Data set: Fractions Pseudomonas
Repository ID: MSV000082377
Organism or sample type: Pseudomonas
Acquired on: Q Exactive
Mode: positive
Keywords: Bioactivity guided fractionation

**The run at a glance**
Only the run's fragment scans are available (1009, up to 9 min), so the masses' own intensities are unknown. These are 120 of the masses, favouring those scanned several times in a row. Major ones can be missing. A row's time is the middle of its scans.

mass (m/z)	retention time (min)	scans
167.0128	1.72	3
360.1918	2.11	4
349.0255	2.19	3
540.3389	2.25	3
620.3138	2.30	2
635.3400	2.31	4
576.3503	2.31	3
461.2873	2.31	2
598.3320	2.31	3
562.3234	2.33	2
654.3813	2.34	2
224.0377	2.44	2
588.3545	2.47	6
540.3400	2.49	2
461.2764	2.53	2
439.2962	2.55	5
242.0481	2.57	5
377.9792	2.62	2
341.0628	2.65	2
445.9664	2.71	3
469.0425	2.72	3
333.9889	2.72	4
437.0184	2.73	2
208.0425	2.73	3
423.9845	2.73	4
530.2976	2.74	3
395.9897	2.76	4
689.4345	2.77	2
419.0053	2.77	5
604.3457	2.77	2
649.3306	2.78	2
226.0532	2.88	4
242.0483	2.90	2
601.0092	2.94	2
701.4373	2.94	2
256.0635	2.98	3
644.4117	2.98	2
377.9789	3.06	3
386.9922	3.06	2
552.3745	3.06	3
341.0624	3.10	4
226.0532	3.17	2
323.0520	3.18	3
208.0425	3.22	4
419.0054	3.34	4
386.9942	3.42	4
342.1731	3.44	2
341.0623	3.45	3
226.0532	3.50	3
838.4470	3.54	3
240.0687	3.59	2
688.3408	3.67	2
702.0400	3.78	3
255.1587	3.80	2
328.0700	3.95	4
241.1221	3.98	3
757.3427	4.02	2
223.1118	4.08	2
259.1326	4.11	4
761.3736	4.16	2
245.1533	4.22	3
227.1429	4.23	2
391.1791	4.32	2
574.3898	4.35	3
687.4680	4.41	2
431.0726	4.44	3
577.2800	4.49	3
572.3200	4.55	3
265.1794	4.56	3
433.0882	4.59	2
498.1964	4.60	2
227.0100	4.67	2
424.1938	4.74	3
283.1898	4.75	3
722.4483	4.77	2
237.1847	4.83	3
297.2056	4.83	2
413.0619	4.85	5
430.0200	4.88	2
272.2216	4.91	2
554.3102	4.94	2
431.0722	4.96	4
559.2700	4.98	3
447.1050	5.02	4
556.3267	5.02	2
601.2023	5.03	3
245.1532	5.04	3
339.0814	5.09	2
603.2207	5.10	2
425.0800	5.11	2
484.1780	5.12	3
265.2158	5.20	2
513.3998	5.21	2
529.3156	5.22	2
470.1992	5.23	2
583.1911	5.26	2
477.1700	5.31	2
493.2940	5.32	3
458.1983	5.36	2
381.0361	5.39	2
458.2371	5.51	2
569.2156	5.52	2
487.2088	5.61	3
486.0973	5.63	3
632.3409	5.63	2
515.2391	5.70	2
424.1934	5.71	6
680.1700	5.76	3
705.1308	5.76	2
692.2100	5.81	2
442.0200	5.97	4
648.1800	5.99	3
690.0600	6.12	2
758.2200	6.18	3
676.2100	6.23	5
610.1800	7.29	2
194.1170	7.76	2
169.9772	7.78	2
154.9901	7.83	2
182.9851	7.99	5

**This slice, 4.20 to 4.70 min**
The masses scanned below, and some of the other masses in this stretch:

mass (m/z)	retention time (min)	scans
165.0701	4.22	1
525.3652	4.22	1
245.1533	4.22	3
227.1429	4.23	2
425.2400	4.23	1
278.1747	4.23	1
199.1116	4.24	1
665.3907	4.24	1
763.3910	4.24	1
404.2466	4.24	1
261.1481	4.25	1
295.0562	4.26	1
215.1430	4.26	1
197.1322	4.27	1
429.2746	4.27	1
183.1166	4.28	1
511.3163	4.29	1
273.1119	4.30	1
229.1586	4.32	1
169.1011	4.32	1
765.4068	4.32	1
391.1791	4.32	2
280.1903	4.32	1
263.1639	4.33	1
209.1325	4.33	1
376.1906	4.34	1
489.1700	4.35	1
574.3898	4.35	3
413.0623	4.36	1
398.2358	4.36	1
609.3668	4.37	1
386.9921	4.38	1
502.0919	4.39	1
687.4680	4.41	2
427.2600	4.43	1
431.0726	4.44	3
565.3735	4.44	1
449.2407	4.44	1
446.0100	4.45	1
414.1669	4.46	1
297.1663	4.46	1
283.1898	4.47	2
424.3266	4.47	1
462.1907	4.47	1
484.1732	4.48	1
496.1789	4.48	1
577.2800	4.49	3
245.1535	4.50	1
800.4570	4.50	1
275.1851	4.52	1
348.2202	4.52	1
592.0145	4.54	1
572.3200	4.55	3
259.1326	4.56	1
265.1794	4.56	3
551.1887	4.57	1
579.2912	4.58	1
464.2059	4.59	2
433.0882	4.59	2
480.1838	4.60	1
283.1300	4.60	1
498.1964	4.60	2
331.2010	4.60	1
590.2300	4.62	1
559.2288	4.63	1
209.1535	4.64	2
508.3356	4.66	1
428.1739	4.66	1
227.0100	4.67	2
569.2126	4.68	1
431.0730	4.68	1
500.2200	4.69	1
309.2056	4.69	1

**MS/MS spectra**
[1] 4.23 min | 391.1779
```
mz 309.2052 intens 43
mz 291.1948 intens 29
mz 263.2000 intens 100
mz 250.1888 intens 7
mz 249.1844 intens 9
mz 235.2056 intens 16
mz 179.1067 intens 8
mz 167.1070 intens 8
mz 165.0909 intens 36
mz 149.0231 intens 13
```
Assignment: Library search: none. Candidate ion formulas, none certain: C18H31O7S+ 0.19.

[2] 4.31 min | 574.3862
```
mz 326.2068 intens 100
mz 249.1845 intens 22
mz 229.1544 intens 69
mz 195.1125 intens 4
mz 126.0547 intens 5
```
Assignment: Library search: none. Candidate ion formulas, none certain: C32H52N3O6+ 0.13.

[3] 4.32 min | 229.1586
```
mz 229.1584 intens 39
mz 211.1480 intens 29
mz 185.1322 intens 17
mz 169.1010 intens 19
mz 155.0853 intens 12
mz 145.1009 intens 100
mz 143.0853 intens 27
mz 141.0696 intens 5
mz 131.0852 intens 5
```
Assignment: Composition C16H21O+; not identified further. (p = 1.00).
Peaks:
m/z 131.0852 C10H11+ (C6H10O lost)
m/z 141.0696 C11H9+ (C5H12O lost)
m/z 143.0853 C11H11+ (C5H10O lost)
m/z 145.1009 C11H13+ (C5H8O lost)
m/z 155.0853 C12H11+ (C4H10O lost)
m/z 169.1010 C13H13+ (C3H8O lost)
m/z 185.1322 C14H17+ (C2H4O lost)
m/z 211.1480 C16H19+ (H2O lost)
m/z 229.1584 precursor

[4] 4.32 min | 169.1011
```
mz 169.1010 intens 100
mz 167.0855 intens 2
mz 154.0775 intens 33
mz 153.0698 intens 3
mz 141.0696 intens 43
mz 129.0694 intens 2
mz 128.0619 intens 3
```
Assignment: Composition C13H13+; not identified further. (p = 1.00).
Peaks:
m/z 129.0694 C10H9+ (C3H4 lost)
m/z 141.0696 C11H9+ (C2H4 lost)
m/z 153.0698 C12H9+ (CH4 lost)
m/z 154.0775 C12H10+•
m/z 169.1010 precursor

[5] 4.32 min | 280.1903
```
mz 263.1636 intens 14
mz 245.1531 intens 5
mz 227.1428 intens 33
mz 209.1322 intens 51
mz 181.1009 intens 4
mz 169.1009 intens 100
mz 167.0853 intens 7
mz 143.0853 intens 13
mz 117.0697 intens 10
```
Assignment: Composition C16H26NO3+; not identified further. (p = 0.99).
Peaks:
m/z 117.0697 C9H9+
m/z 143.0853 C11H11+
m/z 167.0853 C13H11+
m/z 169.1009 C13H13+
m/z 181.1009 C14H13+
m/z 209.1322 C16H17+
m/z 227.1428 C16H19O+ (2 H2O + NH3 lost)
m/z 245.1531 C16H21O2+ (H2O + NH3 lost)
m/z 263.1636 C16H23O3+ (NH3 lost)

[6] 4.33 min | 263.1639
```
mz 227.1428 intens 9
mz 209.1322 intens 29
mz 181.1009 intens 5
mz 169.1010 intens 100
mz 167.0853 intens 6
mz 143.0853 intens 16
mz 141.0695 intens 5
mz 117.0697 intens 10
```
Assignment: Composition C16H23O3+; not identified further. (p = 1.00).
Peaks:
m/z 117.0697 C9H9+
m/z 141.0695 C11H9+
m/z 143.0853 C11H11+
m/z 167.0853 C13H11+
m/z 169.1010 C13H13+
m/z 181.1009 C14H13+
m/z 209.1322 C16H17+ (3 H2O lost)
m/z 227.1428 C16H19O+ (2 H2O lost)

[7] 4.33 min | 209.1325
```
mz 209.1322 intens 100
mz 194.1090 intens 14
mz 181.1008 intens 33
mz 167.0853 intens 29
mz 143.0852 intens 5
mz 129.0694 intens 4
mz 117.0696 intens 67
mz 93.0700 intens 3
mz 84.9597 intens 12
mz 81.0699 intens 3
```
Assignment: Best ion formula, uncertain: C16H17+. (p = 0.80).
Peaks:
m/z 81.0699 C6H9+
m/z 93.0700 C7H9+
m/z 117.0696 C9H9+ (C7H8 lost)
m/z 129.0694 C10H9+ (C6H8 lost)
m/z 143.0852 C11H11+ (C5H6 lost)
m/z 167.0853 C13H11+ (C3H6 lost)
m/z 181.1008 C14H13+ (C2H4 lost)
m/z 194.1090 C15H14+•
m/z 209.1322 precursor

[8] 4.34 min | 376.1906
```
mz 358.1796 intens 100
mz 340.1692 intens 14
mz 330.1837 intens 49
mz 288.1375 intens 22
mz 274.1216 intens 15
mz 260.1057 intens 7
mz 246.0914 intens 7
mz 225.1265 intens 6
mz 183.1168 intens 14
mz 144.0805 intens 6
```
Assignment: C24H26NO3+; most likely C24H25NO3 as [M+H]+. No structure assigned. (p = 0.70).
Peaks:
m/z 144.0805 C10H10N+
m/z 183.1168 C14H15+
m/z 225.1265 C16H17O+
m/z 246.0914 C17H12NO+
m/z 260.1057 C18H14NO+
m/z 274.1216 C19H16NO+
m/z 288.1375 C20H18NO+ (C4H8O2 lost)
m/z 330.1837 C23H24NO+ (CH2O2 lost)
m/z 340.1692 C24H22NO+ (2 H2O lost)
m/z 358.1796 C24H24NO2+ (H2O lost)

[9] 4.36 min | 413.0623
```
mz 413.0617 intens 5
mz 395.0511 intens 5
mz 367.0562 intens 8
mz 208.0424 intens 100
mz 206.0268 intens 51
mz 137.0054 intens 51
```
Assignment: Reads as iron adduct ion (FeC12H23NO11+). (p = 0.50)

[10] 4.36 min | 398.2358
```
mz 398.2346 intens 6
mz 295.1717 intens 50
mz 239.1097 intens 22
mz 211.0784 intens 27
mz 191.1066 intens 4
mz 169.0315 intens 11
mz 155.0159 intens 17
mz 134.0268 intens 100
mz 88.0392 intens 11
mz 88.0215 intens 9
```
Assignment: Best ion formula, uncertain: C21H36NO4S+. (p = 0.51).
Peaks:
m/z 88.0215 C3H6NS+
m/z 88.0392 C3H6NO2+
m/z 134.0268 C4H8NO2S+
m/z 155.0159 C7H7O2S+
m/z 169.0315 C8H9O2S+
m/z 191.1066 C12H15O2+
m/z 211.0784 C11H15O2S+
m/z 239.1097 C13H19O2S+
m/z 295.1717 C17H27O2S+
m/z 398.2346 precursor

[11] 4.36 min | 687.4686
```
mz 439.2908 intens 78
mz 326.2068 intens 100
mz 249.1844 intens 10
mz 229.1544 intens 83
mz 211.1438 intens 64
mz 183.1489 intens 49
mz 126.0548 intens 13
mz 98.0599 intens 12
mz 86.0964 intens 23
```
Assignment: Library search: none. Candidate ion formulas, none certain: C38H63N4O7+ 0.11. Low-mass fragments fit 98.0599 C5H8NO+, 86.0964 C5H12N+.

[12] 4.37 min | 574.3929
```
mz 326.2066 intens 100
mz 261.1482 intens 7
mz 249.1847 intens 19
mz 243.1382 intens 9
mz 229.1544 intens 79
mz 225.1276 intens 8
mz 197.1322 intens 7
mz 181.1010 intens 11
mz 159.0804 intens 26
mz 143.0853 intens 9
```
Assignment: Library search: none. Formula: undetermined. Low-mass fragments fit 143.0853 C11H11+.

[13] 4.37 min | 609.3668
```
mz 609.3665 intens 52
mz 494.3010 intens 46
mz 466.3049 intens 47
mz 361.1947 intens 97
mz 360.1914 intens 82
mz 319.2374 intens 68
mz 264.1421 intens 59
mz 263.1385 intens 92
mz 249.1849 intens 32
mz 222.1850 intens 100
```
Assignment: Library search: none. Formula: undetermined.

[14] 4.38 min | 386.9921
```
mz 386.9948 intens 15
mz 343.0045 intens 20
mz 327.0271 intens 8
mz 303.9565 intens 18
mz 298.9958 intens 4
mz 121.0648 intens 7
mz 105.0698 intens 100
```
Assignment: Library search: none. Formula: undetermined. Low-mass fragments fit 121.0648 C8H9O+, 105.0698 C8H9+.

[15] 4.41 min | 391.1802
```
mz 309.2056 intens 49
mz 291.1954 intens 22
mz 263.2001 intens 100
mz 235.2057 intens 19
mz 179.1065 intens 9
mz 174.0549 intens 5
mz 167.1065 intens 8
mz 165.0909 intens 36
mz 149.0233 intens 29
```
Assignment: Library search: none. Candidate ion formulas, none certain: C19H27N4O3S+ 0.36.

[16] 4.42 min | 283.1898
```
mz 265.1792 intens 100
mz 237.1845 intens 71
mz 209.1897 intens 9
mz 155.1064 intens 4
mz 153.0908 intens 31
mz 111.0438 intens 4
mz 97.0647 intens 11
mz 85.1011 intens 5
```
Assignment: Composition C16H27O4+; not identified further. (p = 1.00).
Peaks:
m/z 85.1011 C6H13+
m/z 97.0647 C6H9O+
m/z 111.0438 C6H7O2+
m/z 153.0908 C9H13O2+
m/z 155.1064 C9H15O2+
m/z 209.1897 C14H25O+ (C2H2O3 lost)
m/z 237.1845 C15H25O2+ (CH2O2 lost)
m/z 265.1792 C16H25O3+ (H2O lost)

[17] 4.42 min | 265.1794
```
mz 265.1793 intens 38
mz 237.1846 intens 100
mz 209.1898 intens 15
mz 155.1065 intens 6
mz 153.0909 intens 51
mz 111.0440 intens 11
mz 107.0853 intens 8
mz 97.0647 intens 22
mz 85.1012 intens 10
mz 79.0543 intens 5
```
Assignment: Composition C16H25O3+; not identified further. (p = 0.96).
Peaks:
m/z 79.0543 C6H7+
m/z 85.1012 C6H13+
m/z 97.0647 C6H9O+
m/z 107.0853 C8H11+
m/z 111.0440 C6H7O2+
m/z 153.0909 C9H13O2+
m/z 155.1065 C9H15O2+
m/z 209.1898 C14H25O+ (C2O2 lost)
m/z 237.1846 C15H25O2+ (CO lost)
m/z 265.1793 precursor

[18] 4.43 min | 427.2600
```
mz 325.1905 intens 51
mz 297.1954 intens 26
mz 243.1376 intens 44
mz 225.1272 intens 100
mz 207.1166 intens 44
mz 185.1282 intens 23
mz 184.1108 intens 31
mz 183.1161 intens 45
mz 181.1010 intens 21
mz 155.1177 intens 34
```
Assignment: Best ion formula, uncertain: C25H35N2O4+. (p = 0.54).
Peaks:
m/z 155.1177 C8H15N2O+
m/z 181.1010 C14H13+
m/z 183.1161 C14H15+
m/z 185.1282 C9H17N2O2+
m/z 207.1166 C16H15+
m/z 225.1272 C16H17O+
m/z 243.1376 C16H19O2+
m/z 297.1954 C19H25N2O+
m/z 325.1905 C20H25N2O2+

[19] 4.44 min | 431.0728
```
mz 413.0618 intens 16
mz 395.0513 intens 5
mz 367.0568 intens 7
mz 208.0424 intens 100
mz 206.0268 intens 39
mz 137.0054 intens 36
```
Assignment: C20H19N2O5S2+; most likely C20H18N2O5S2 as [M+H]+. No structure assigned. (p = 0.91).
Peaks:
m/z 137.0054 C7H5OS+
m/z 206.0268 C10H8NO2S+
m/z 208.0424 C10H10NO2S+
m/z 367.0568 C19H15N2O2S2+ (CH2O2 + H2O lost)
m/z 395.0513 C20H15N2O3S2+ (2 H2O lost)
m/z 413.0618 C20H17N2O4S2+ (H2O lost)

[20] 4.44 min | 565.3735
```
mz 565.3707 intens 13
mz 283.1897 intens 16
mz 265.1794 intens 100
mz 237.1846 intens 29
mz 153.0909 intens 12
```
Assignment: Composition C32H53O8+; not identified further. (p = 0.97).
Peaks:
m/z 153.0909 C9H13O2+
m/z 237.1846 C15H25O2+
m/z 265.1794 C16H25O3+
m/z 283.1897 C16H27O4+
m/z 565.3707 precursor

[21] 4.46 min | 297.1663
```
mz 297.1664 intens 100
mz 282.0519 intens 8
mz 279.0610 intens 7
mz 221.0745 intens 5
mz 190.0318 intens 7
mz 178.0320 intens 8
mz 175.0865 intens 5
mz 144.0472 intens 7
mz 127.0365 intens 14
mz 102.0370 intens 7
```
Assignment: Composition C14H26NaO5+; not identified further. Another ion of the same compound would help confirm this.

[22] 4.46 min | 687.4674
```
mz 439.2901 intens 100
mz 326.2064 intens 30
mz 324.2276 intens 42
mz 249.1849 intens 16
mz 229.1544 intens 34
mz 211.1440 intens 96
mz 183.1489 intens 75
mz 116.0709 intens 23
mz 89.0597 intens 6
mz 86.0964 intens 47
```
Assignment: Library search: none. Formula: undetermined. Low-mass fragments fit 116.0709 C5H10NO2+, 89.0597 C4H9O2+, 86.0964 C5H12N+.

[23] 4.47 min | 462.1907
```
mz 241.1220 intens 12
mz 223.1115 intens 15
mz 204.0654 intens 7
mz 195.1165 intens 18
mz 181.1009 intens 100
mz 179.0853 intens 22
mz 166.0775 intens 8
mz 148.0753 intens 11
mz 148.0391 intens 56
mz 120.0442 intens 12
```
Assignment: Best ion formula, uncertain: C27H28NO6+. (p = 0.84).
Peaks:
m/z 120.0442 C7H6NO+
m/z 148.0391 C8H6NO2+
m/z 148.0753 C9H10NO+
m/z 179.0853 C14H11+
m/z 181.1009 C14H13+
m/z 195.1165 C15H15+
m/z 204.0654 C11H10NO3+
m/z 223.1115 C16H15O+
m/z 241.1220 C16H17O2+

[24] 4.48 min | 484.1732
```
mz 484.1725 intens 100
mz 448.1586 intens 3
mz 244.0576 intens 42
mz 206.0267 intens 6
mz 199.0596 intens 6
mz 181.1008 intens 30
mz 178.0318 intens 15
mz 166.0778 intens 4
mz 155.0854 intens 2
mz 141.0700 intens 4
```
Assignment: C27H27NNaO6+; most likely C27H27NO6 as [M+Na]+. No structure assigned. Another ion of the same compound would help confirm this. (p = 0.70).
Peaks:
m/z 141.0700 C11H9+
m/z 155.0854 C12H11+
m/z 178.0318 C3H9NNaO6+
m/z 181.1008 C14H13+
m/z 199.0596 C9H11O5+
m/z 244.0576 C11H11NNaO4+
m/z 484.1725 precursor

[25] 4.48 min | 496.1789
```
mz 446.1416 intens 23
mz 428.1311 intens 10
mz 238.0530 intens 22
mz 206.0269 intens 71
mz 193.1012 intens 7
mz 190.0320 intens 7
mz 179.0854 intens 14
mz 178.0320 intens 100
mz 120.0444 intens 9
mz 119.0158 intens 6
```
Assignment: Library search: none. Candidate ion formulas, none certain: C27H30NO6S+ 0.33; C21H31NNaO11+ 0.18.

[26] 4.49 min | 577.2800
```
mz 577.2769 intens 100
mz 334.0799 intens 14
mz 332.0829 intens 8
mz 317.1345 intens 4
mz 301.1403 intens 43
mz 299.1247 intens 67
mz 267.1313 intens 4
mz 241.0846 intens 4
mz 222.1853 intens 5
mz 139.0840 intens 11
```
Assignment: C32H42NaO8+; most likely C32H42O8 as [M+Na]+. No structure assigned. Another ion of the same compound would help confirm this. (p = 0.71).
Peaks:
m/z 299.1247 C16H20NaO4+
m/z 301.1403 C16H22NaO4+
m/z 317.1345 C16H22NaO5+
m/z 334.0799 C18H15NaO5+•
m/z 577.2769 precursor

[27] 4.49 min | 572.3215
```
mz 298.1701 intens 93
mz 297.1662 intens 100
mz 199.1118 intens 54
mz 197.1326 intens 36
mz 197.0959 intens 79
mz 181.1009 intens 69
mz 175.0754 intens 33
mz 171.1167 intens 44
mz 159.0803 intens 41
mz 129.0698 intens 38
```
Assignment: C32H46NO8+; most likely C32H42O8 as [M+NH4]+. No structure assigned. (p = 0.77).
Peaks:
m/z 129.0698 C10H9+
m/z 159.0803 C11H11O+
m/z 171.1167 C13H15+
m/z 175.0754 C11H11O2+
m/z 181.1009 C14H13+
m/z 197.0959 C14H13O+
m/z 197.1326 C15H17+
m/z 199.1118 C14H15O+
m/z 298.1701 C23H22+•

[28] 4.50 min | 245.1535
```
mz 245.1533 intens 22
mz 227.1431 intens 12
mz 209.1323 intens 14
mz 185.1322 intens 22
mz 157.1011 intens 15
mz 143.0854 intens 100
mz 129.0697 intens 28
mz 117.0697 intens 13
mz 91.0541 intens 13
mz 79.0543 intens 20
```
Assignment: Composition C16H21O2+; not identified further. (p = 1.00).
Peaks:
m/z 79.0543 C6H7+
m/z 91.0541 C7H7+
m/z 117.0697 C9H9+
m/z 129.0697 C10H9+
m/z 143.0854 C11H11+
m/z 157.1011 C12H13+ (C4H8O2 lost)
m/z 185.1322 C14H17+ (C2H4O2 lost)
m/z 209.1323 C16H17+ (2 H2O lost)
m/z 227.1431 C16H19O+ (H2O lost)
m/z 245.1533 precursor

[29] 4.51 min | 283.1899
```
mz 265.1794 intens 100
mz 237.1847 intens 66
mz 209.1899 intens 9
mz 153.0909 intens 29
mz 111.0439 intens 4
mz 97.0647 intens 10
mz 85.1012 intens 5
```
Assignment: C16H27O4+; most likely C16H26O4 as [M+H]+. No structure assigned. (p = 1.00).
Peaks:
m/z 85.1012 C6H13+
m/z 97.0647 C6H9O+
m/z 111.0439 C6H7O2+
m/z 153.0909 C9H13O2+
m/z 209.1899 C14H25O+ (C2H2O3 lost)
m/z 237.1847 C15H25O2+ (CH2O2 lost)
m/z 265.1794 C16H25O3+ (H2O lost)

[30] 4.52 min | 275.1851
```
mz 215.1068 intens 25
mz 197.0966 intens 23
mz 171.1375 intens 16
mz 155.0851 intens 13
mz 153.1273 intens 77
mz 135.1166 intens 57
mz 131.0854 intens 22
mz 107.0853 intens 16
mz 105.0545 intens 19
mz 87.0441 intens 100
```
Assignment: C14H27O5+; most likely C14H26O5 as [M+H]+. No structure assigned. (p = 0.93).
Peaks:
m/z 87.0441 C4H7O2+
m/z 105.0545 C4H9O3+
m/z 107.0853 C8H11+
m/z 131.0854 C10H11+
m/z 135.1166 C10H15+
m/z 153.1273 C10H17O+
m/z 171.1375 C10H19O2+

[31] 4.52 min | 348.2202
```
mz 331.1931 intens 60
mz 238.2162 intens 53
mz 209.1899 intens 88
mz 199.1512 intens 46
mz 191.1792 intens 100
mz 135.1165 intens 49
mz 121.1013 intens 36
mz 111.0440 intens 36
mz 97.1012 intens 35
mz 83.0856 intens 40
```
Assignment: C17H34NO4S+; most likely C17H33NO4S as [M+H]+. No structure assigned. (p = 0.95).
Possible structures for C17H33NO4S [M+H]+ (probability):
CCCCCCCCCCCC(CC(=O)O)SCC(N)C(=O)O (in silico): 0.19
other: 0.81
Peaks:
m/z 83.0856 C6H11+
m/z 97.1012 C7H13+
m/z 111.0440 C6H7O2+
m/z 121.1013 C9H13+
m/z 135.1165 C10H15+
m/z 191.1792 C14H23+
m/z 199.1512 C12H23S+
m/z 209.1899 C14H25O+
m/z 238.2162 C15H28NO+
m/z 331.1931 C17H31O4S+ (NH3 lost)

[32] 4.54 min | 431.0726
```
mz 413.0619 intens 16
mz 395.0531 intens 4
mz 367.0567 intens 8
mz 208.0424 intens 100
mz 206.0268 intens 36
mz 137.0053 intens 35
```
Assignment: C20H19N2O5S2+; most likely C20H18N2O5S2 as [M+H]+. No structure assigned. (p = 0.91).
Peaks:
m/z 137.0053 C7H5OS+
m/z 206.0268 C10H8NO2S+
m/z 208.0424 C10H10NO2S+
m/z 367.0567 C19H15N2O2S2+ (CH2O2 + H2O lost)
m/z 395.0531 C20H15N2O3S2+ (2 H2O lost)
m/z 413.0619 C20H17N2O4S2+ (H2O lost)

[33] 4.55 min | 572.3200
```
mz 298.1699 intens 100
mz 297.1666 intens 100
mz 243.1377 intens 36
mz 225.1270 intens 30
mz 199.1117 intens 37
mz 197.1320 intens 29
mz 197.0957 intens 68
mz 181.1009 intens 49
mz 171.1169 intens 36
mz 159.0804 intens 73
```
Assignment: C32H46NO8+; most likely C32H42O8 as [M+NH4]+. No structure assigned. (p = 0.76).
Peaks:
m/z 159.0804 C11H11O+
m/z 171.1169 C13H15+
m/z 181.1009 C14H13+
m/z 197.0957 C14H13O+
m/z 197.1320 C15H17+
m/z 199.1117 C14H15O+
m/z 225.1270 C16H17O+
m/z 243.1377 C16H19O2+
m/z 298.1699 C23H22+•

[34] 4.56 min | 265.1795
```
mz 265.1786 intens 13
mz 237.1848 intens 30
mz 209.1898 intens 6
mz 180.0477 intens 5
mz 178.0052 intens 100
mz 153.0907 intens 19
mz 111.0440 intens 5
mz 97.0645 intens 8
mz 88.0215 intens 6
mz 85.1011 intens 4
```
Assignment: Best ion formula, uncertain: C16H25O3+. A better scan would help confirm this. Much of the strong signal is not assigned to this ion.

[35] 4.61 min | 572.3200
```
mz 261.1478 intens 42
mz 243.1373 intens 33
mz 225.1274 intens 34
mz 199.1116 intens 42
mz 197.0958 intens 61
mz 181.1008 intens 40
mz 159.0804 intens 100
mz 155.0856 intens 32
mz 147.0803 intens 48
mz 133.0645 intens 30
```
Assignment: C32H46NO8+; most likely C32H42O8 as [M+NH4]+. No structure assigned. (p = 0.77).
Peaks:
m/z 133.0645 C9H9O+
m/z 147.0803 C10H11O+
m/z 155.0856 C12H11+
m/z 159.0804 C11H11O+
m/z 181.1008 C14H13+
m/z 197.0958 C14H13O+
m/z 199.1116 C14H15O+
m/z 225.1274 C16H17O+
m/z 243.1373 C16H19O2+
m/z 261.1478 C16H21O3+

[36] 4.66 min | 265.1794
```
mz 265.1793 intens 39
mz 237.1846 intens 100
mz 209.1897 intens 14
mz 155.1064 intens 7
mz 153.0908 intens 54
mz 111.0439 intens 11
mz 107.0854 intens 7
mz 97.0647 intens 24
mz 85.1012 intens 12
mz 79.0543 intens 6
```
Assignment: Composition C16H25O3+; not identified further. (p = 0.96).
Peaks:
m/z 79.0543 C6H7+
m/z 85.1012 C6H13+
m/z 97.0647 C6H9O+
m/z 107.0854 C8H11+
m/z 111.0439 C6H7O2+
m/z 153.0908 C9H13O2+
m/z 155.1064 C9H15O2+
m/z 209.1897 C14H25O+ (C2O2 lost)
m/z 237.1846 C15H25O2+ (CO lost)
m/z 265.1793 precursor

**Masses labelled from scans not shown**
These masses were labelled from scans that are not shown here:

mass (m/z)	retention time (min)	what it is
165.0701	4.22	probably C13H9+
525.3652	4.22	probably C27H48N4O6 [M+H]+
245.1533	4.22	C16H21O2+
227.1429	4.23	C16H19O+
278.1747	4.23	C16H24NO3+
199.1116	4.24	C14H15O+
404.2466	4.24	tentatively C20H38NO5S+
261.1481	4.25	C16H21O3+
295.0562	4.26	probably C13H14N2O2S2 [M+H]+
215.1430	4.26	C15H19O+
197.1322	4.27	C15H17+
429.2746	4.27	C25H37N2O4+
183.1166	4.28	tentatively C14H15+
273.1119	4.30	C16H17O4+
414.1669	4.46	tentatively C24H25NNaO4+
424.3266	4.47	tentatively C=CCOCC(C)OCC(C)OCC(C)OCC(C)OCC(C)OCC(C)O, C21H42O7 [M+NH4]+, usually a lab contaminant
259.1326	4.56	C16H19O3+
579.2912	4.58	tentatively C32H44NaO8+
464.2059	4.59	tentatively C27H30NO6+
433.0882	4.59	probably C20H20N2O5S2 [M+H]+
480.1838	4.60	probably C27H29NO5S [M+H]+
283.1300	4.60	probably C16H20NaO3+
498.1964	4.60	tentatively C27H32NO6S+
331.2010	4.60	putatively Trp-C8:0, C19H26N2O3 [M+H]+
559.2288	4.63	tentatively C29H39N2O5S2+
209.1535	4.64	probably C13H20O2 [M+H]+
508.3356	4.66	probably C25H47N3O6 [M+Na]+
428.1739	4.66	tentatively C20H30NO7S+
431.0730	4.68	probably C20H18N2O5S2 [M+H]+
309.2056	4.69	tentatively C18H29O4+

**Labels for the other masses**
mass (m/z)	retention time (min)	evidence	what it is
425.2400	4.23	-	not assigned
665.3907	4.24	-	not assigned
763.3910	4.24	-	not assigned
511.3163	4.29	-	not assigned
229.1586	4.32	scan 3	C16H21O+
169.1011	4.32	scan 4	C13H13+
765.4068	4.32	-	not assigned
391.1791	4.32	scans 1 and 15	not assigned
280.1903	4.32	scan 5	C16H26NO3+
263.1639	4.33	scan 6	C16H23O3+
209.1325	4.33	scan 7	tentatively C16H17+
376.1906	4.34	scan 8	probably C24H25NO3 [M+H]+
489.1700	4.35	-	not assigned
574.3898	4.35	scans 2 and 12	not assigned
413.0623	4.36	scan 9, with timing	probably [M+H-H2O]+ of the molecule that gives 431.0726 (C20H18N2O5S2)
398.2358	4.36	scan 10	tentatively C21H36NO4S+
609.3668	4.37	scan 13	not assigned
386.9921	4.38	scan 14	not assigned
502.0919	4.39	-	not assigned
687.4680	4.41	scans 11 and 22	not assigned
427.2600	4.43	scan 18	tentatively C25H35N2O4+
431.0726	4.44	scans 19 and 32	probably C20H18N2O5S2 [M+H]+
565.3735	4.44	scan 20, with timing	probably [2M+H]+ of the molecule that gives 283.1898 (C16H26O4)
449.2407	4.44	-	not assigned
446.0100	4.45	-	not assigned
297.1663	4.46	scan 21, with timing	probably [M+Na]+ of the molecule that gives 275.1851 (C14H26O5)
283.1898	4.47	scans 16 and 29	probably C16H26O4 [M+H]+
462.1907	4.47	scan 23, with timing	probably [M+H]+ of the molecule that gives 484.1732 (C27H27NO6)
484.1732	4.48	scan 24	probably C27H27NO6 [M+Na]+
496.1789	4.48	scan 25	not assigned
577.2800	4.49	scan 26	probably C32H42O8 [M+Na]+
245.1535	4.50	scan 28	C16H21O2+
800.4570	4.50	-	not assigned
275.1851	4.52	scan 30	probably C14H26O5 [M+H]+
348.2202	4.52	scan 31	probably C17H33NO4S [M+H]+
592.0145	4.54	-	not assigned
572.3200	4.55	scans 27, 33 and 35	probably C32H42O8 [M+NH4]+
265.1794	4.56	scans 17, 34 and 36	C16H25O3+
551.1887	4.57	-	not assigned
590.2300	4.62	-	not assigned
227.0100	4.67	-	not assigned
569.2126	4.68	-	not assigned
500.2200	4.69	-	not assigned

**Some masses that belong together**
- At 4.44 min, 2 masses probably come from one molecule, C20H18N2O5S2: 431.0726 [M+H]+ and 413.0623 [M+H-H2O]+.
- At 4.47 min, 2 masses probably come from one molecule, C16H26O4: 283.1898 [M+H]+ and 565.3735 [2M+H]+.
- At 4.48 min, 2 masses probably come from one molecule, C27H27NO6: 484.1732 [M+Na]+ and 462.1907 [M+H]+.
- At 4.52 min, 2 masses probably come from one molecule, C14H26O5: 275.1851 [M+H]+ and 297.1663 [M+Na]+.